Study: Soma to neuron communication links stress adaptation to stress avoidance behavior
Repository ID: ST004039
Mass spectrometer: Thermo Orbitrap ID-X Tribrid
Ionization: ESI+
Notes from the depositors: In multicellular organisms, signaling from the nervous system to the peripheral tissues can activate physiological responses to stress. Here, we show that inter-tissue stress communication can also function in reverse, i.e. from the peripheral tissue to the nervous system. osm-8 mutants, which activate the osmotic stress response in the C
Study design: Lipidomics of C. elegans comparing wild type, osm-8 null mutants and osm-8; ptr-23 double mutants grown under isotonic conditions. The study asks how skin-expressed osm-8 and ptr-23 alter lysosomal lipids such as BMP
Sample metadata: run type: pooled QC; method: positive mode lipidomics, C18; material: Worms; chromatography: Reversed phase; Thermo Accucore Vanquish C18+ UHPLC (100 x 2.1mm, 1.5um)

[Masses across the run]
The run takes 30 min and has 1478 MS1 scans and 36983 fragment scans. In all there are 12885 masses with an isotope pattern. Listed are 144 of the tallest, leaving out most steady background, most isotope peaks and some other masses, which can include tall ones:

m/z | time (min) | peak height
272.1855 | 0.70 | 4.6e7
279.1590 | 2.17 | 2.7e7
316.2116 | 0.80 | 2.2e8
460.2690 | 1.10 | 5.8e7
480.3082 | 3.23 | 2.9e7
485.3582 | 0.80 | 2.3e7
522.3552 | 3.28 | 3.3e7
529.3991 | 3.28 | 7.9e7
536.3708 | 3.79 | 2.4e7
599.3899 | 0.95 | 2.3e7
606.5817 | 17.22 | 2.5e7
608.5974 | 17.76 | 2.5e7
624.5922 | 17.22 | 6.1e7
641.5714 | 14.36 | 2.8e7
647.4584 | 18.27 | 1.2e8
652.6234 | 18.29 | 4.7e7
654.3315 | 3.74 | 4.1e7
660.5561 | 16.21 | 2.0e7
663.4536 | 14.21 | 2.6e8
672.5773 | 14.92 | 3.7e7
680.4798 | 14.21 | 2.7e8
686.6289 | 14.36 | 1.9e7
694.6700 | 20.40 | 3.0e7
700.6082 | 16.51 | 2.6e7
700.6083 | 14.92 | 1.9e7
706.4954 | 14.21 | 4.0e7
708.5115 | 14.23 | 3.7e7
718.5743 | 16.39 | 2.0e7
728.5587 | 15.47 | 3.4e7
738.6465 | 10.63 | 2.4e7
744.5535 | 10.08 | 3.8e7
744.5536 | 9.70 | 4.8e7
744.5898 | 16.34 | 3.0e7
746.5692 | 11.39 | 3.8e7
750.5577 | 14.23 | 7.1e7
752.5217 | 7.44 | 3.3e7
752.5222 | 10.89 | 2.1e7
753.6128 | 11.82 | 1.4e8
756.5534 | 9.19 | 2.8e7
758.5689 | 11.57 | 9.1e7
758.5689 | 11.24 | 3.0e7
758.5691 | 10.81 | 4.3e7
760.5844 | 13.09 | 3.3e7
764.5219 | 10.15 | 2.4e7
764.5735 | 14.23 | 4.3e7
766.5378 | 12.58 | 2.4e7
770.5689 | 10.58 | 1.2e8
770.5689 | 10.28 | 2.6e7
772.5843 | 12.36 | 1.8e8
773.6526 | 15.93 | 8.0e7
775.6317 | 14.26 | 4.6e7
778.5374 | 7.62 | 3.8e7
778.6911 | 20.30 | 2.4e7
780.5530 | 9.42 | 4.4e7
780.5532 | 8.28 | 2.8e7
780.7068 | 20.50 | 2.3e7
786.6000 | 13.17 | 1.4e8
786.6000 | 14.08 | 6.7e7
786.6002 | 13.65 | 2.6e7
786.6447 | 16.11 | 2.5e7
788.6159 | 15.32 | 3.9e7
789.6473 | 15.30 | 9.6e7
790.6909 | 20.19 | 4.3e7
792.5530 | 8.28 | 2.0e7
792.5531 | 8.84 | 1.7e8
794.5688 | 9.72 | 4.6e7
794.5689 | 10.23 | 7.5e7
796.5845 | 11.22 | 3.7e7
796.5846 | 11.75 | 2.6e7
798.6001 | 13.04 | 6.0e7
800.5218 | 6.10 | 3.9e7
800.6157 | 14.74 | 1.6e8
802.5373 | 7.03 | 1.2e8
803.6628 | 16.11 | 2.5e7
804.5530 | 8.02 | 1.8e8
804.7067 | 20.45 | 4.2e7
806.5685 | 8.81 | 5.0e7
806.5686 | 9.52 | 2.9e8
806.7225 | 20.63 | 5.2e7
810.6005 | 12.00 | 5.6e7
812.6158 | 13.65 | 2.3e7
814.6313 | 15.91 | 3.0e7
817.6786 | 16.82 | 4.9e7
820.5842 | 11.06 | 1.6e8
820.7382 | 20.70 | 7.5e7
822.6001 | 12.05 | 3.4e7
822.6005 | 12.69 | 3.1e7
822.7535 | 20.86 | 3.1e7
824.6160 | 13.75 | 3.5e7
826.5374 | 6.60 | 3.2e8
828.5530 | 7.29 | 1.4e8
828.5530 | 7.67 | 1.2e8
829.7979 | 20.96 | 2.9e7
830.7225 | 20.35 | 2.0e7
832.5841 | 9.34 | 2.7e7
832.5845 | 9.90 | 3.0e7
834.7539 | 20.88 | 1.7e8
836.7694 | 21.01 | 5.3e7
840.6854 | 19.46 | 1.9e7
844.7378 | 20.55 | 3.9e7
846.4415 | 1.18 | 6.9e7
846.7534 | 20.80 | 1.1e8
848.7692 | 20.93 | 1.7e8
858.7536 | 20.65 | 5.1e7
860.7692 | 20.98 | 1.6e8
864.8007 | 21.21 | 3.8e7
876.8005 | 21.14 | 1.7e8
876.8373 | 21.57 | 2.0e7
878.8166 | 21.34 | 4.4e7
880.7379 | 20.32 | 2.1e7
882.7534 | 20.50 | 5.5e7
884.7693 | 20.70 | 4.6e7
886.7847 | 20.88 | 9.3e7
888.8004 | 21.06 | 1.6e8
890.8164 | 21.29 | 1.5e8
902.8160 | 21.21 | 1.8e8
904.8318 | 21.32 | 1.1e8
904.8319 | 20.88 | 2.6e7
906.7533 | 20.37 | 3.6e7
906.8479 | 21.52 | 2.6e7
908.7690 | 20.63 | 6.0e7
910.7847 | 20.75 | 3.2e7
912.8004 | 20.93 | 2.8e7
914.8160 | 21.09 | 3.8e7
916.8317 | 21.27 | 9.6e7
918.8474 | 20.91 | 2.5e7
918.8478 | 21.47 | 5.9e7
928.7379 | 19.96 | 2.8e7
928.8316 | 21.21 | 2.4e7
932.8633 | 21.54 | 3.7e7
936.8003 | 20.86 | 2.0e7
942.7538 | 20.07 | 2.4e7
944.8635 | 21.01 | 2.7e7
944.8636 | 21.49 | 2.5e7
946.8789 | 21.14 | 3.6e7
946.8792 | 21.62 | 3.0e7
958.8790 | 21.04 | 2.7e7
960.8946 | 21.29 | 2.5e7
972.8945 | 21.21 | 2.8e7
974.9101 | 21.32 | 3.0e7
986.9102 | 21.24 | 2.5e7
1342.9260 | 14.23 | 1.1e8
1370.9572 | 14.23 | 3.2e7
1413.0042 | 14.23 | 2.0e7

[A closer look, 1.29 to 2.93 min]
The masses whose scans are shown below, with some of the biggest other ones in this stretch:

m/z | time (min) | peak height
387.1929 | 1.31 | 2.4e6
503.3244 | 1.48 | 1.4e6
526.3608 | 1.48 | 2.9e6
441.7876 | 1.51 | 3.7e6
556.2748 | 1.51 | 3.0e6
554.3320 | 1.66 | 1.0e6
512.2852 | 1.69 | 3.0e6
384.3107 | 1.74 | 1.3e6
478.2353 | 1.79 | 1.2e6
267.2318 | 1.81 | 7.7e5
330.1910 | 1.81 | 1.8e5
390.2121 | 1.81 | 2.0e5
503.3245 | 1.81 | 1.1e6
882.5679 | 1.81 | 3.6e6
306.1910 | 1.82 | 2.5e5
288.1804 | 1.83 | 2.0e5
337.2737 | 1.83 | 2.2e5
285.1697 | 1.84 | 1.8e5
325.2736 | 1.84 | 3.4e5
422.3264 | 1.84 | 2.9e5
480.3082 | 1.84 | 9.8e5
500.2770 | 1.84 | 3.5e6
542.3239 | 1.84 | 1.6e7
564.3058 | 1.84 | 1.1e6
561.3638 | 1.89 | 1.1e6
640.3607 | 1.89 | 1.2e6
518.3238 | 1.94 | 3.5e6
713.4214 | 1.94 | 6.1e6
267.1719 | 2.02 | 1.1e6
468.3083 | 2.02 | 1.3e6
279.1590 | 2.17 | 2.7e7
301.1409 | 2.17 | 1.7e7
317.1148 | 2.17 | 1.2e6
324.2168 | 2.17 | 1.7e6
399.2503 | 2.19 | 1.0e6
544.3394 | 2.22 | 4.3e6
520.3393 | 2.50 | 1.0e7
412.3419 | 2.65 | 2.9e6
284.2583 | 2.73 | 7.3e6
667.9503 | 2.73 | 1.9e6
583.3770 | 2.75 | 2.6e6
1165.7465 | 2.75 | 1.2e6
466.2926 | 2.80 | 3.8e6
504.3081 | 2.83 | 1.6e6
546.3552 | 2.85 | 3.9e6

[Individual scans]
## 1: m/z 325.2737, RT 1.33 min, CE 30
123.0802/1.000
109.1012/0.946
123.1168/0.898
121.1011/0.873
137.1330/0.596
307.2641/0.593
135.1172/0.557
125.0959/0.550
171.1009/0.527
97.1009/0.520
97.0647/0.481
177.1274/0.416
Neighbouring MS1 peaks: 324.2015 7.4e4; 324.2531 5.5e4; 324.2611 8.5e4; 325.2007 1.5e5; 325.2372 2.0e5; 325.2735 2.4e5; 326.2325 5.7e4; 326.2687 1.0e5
Tentatively the lipid FA 20:2;O (C20H36O3, [M+H]+). (p = 0.70) The spectrum may be mixed.
Peaks:
  97.0647: C6H9O+
  97.1009: C7H13+
  109.1012: C8H13+
  121.1011: C9H13+
  123.0802: C8H11O+
  123.1168: C9H15+
  125.0959: C8H13O+
  135.1172: C10H15+
  137.1330: C10H17+
  171.1009: C9H15O3+
  177.1274: C12H17O+

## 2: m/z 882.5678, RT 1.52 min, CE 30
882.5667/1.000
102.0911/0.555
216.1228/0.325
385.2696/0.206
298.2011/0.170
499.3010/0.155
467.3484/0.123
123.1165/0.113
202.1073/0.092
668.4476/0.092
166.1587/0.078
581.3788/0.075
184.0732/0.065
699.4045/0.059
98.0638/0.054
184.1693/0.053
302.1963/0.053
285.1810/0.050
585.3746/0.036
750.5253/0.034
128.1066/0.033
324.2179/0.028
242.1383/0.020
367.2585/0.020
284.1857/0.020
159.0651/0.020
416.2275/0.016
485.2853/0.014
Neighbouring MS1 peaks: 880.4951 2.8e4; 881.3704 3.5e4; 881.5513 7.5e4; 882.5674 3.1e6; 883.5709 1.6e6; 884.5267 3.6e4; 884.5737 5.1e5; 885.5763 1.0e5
By mass alone: 166.1587 C11H20N+, 128.1066 C7H14NO+, 123.1165 C9H15+, 102.0911 C5H12NO+.

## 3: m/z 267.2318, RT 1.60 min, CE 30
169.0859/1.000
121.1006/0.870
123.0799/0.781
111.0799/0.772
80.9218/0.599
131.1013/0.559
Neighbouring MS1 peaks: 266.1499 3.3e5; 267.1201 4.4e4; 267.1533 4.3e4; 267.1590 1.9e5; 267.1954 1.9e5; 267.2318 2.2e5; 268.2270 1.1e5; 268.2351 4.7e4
Composition C17H31O2+; not identified further. (p = 0.97) Likely class: Prenol lipids. This scan alone may not settle the call. The spectrum may be mixed.
Candidates for C17H30O2 [M+H]+, with the chance of each:
  Hydroprene, CCOC(=O)C=C(C)C=CCC(C)CCCC(C)C, p=41%
  [(2Z)-3,7-dimethylocta-2,6-dienyl] 4-methylhexanoate, CCC(C)CCC(=O)OCC=C(C)CCC=C(C)C, p=5%
  COC1CCCC(C2(C)C3CCC(C3)C2(C)C)C1O, p=3%
  none of these, p=51%
Peaks:
  111.0799: C7H11O+
  121.1006: C9H13+
  123.0799: C8H11O+

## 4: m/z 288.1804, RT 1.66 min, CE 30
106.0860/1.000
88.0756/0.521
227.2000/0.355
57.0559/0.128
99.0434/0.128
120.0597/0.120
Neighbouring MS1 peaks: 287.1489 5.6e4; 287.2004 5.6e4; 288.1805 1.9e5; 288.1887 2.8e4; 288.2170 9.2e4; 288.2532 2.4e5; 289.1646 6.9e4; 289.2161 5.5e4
Composition C14H26NO5+; not identified further. This scan alone may not settle the call. (p = 0.94) The spectrum may be mixed.
Peaks:
  88.0756: C4H10NO+
  99.0434: C5H7O2+
  106.0860: C4H12NO2+

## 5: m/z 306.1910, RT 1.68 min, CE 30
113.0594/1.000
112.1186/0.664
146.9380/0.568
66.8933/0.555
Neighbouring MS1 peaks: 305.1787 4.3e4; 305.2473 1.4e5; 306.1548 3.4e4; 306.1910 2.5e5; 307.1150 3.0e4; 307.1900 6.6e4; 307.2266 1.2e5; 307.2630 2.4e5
Tentative composition C14H28NO6+. This scan alone may not settle the call. Some main peaks are unassigned, so the spectrum may be mixed.

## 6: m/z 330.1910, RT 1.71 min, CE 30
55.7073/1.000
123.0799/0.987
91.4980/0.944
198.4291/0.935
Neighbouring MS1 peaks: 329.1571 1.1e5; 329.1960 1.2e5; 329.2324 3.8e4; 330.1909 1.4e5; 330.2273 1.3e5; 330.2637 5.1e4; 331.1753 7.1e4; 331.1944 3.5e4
Tentative composition C16H28NO6+. This scan alone may not settle the call. Some main peaks are unassigned, so the spectrum may be mixed. The spectrum may be mixed.

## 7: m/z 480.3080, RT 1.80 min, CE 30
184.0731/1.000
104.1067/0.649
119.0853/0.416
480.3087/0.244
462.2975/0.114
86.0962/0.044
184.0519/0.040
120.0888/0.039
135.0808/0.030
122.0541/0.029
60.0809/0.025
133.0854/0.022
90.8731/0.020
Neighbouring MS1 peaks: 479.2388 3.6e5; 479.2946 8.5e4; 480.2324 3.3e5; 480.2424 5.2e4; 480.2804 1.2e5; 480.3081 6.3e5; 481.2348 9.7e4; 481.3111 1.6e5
LPC 15:1, C23H46NO7P, [M+H]+; lysophosphatidylcholine by its class-specific fragments. Double-bond position and branching are not determined.
Peaks:
  86.0962: C5H12N+
  104.1067: C5H14NO+
  119.0853: C9H11+
  184.0731: C5H15NO4P+
  462.2975: C23H45NO6P+ (H2O lost)
  480.3087: C23H47NO7P+ precursor

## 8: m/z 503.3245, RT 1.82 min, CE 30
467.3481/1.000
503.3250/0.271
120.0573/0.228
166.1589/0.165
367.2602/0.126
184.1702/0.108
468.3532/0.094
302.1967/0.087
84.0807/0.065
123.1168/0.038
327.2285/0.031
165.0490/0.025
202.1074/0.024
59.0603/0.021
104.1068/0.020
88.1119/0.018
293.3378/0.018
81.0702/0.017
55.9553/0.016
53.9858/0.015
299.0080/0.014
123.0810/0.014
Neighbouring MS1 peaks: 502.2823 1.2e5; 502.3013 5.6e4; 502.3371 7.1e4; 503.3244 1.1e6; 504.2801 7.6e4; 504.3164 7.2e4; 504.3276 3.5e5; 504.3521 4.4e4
Mass differences fit HCl to 467.3481. By mass alone: 166.1589 C11H20N+, 84.0807 C5H10N+. Tentative formulas, best first: C26H48ClN2O5+ 0.13.

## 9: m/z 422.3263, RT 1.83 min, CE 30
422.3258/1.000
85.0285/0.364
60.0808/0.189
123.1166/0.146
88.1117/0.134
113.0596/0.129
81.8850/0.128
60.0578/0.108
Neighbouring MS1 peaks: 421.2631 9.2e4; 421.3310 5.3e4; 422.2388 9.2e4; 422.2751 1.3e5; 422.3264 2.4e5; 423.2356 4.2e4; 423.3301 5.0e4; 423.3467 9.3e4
Tentative composition C25H44NO4+. (p = 0.74).
Peaks:
  60.0808: C3H10N+
  85.0285: C4H5O2+
  88.1117: C5H14N+
  113.0596: C6H9O2+
  123.1166: C9H15+
  422.3258: C25H44NO4+ precursor

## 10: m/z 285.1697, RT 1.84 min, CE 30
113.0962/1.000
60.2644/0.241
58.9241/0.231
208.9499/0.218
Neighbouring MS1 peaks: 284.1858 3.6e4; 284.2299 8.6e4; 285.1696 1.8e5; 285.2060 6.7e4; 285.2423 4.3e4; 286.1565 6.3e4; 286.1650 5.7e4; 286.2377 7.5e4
Composition C15H25O5+; not identified further. This scan alone may not settle the call. (p = 0.98).
Candidates for C15H24O5 [M+H]+, with the chance of each:
  Dihydroartemisinin, CC1CCC2C(C)C(O)OC3OC4(C)CCC1C32OO4, p=8%
  O=C(OCC1CCCC(O)C1)OCC1CCC2OC2C1, p=3%
  none of these, p=89%
Peaks:
  113.0962: C7H13O+

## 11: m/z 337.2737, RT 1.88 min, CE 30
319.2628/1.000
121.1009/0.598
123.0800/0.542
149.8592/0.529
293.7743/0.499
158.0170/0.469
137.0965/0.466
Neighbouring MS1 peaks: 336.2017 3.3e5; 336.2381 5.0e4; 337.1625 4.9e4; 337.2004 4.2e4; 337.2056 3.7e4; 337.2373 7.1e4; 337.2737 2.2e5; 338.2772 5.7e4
Composition C21H37O3+; not identified further. (p = 0.97).
Peaks:
  121.1009: C9H13+
  123.0800: C8H11O+
  137.0965: C9H13O+
  319.2628: C21H35O2+ (H2O lost)

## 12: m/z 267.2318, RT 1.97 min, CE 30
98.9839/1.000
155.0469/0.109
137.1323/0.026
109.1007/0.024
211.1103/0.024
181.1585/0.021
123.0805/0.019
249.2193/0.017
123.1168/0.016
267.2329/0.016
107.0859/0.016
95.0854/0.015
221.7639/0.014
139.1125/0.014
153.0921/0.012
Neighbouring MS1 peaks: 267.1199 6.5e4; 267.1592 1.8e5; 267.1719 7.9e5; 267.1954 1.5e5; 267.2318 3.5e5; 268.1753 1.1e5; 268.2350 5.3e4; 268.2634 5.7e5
Composition C17H31O2+; not identified further. This scan alone may not settle the call. Some main peaks are unassigned, so the spectrum may be mixed. The spectrum may be mixed.

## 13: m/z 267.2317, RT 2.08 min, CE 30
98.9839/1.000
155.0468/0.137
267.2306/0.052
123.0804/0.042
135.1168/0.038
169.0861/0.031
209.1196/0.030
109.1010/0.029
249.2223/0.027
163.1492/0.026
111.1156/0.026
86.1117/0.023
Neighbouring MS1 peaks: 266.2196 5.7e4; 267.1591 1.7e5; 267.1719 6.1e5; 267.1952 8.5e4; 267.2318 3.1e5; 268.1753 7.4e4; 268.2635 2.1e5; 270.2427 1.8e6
Tentative composition C17H31O2+. This scan alone may not settle the call. Some main peaks are unassigned, so the spectrum may be mixed. The spectrum may be mixed.

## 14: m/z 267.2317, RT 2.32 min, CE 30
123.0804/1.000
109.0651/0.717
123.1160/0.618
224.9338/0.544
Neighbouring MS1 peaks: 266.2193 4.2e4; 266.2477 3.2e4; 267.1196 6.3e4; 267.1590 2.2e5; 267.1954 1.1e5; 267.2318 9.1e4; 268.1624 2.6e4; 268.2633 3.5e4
Composition C17H31O2+; not identified further. (p = 0.98).
Peaks:
  109.0651: C7H9O+
  123.0804: C8H11O+
  123.1160: C9H15+

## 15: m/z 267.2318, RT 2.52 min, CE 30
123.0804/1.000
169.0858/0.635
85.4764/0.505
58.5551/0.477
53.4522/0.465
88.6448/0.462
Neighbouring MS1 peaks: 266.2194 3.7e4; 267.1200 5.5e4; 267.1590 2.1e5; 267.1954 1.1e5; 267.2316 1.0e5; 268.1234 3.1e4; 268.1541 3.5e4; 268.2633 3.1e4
Tentative composition C17H31O2+. Some main peaks are unassigned, so the spectrum may be mixed. The spectrum may be mixed.

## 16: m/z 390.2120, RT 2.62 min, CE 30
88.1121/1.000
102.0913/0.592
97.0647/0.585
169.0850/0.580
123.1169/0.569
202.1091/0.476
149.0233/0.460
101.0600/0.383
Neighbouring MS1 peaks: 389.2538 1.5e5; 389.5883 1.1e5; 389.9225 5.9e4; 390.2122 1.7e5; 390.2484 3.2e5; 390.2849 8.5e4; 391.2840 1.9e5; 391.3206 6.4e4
Tentative composition C18H32NO8+. This scan alone may not settle the call. (p = 0.79) The spectrum may be mixed.
Peaks:
  88.1121: C5H14N+
  97.0647: C6H9O+
  101.0600: C5H9O2+
  102.0913: C5H12NO+
  123.1169: C9H15+
  149.0233: C8H5O3+
  169.0850: C9H13O3+

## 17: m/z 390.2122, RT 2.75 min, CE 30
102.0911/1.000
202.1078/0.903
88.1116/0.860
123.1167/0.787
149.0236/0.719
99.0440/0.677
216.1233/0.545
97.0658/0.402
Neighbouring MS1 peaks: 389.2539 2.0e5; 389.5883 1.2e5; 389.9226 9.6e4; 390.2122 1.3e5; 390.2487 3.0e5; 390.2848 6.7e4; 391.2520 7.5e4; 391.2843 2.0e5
Tentative composition C18H32NO8+. This scan alone may not settle the call. (p = 0.87) The spectrum may be mixed.
Peaks:
  88.1116: C5H14N+
  99.0440: C5H7O2+
  102.0911: C5H12NO+
  123.1167: C9H15+
  149.0236: C8H5O3+
  202.1078: C9H16NO4+
  216.1233: C10H18NO4+

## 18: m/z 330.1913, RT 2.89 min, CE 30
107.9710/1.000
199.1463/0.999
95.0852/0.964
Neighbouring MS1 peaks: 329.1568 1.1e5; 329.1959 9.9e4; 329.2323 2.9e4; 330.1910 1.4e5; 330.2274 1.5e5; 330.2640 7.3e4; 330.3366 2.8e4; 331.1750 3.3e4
Tentative composition C16H28NO6+. This scan alone may not settle the call. The spectrum may be mixed.

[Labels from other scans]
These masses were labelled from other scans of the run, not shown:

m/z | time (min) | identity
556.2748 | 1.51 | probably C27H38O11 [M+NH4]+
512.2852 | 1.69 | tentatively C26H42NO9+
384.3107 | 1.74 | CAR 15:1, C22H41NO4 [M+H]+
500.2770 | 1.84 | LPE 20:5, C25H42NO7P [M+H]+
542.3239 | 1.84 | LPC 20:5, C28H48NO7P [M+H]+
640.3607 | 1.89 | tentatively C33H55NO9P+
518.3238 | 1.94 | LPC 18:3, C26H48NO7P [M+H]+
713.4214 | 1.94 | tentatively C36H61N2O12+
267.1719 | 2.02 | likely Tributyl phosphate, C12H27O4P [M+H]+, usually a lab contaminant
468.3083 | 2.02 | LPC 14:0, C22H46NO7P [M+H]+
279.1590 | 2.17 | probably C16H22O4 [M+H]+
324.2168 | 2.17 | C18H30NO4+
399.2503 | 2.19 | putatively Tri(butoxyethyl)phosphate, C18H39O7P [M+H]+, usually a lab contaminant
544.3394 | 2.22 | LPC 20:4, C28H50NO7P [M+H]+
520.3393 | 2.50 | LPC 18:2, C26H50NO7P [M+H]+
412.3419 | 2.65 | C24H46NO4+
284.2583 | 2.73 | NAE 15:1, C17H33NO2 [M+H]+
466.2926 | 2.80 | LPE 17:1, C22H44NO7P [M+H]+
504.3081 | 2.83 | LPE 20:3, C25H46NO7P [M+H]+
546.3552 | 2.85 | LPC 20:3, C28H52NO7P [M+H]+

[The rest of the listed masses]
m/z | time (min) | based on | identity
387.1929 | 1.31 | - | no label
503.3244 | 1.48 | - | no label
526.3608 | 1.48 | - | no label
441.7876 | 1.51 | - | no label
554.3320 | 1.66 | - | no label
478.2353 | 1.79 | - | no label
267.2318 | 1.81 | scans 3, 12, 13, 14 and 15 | probably C17H31O2+ (the spectrum may be mixed)
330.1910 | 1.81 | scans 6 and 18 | tentatively C16H28NO6+ (the spectrum may be mixed)
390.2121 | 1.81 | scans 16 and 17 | tentatively C18H32NO8+ (the spectrum may be mixed)
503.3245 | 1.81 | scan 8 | no label
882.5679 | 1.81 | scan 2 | no label
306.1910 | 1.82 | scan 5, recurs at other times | tentatively C14H28NO6+ (the spectrum may be mixed) (perhaps background, or a peak's tail)
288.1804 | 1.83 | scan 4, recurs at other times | probably C14H26NO5+ (the spectrum may be mixed) (perhaps background, or a peak's tail)
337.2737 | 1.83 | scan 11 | C21H37O3+
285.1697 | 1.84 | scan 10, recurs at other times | probably C15H25O5+ (perhaps background, or a peak's tail)
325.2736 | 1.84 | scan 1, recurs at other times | tentatively FA 20:2;O, C20H36O3 [M+H]+ (the spectrum may be mixed) (perhaps background, or a peak's tail)
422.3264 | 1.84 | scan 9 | tentatively C25H44NO4+
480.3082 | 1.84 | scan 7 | LPC 15:1, C23H46NO7P [M+H]+
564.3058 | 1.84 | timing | probably [M+Na]+ of the molecule that gives 542.3239 (LPC 20:5)
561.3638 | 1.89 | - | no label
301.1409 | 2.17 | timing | probably [M+Na]+ of the molecule that gives 279.1590 (C16H22O4)
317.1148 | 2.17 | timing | probably [M+K]+ of the molecule that gives 279.1590 (C16H22O4)
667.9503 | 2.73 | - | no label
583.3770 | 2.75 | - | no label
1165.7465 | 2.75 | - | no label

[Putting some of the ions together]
- At 1.84 min, 2 masses probably come from one molecule, LPC 20:5 (C28H48NO7P): 542.3239 [M+H]+ and 564.3058 [M+Na]+.
- At 2.17 min, 3 masses probably come from one molecule, C16H22O4: 279.1590 [M+H]+, 301.1409 [M+Na]+ and 317.1148 [M+K]+.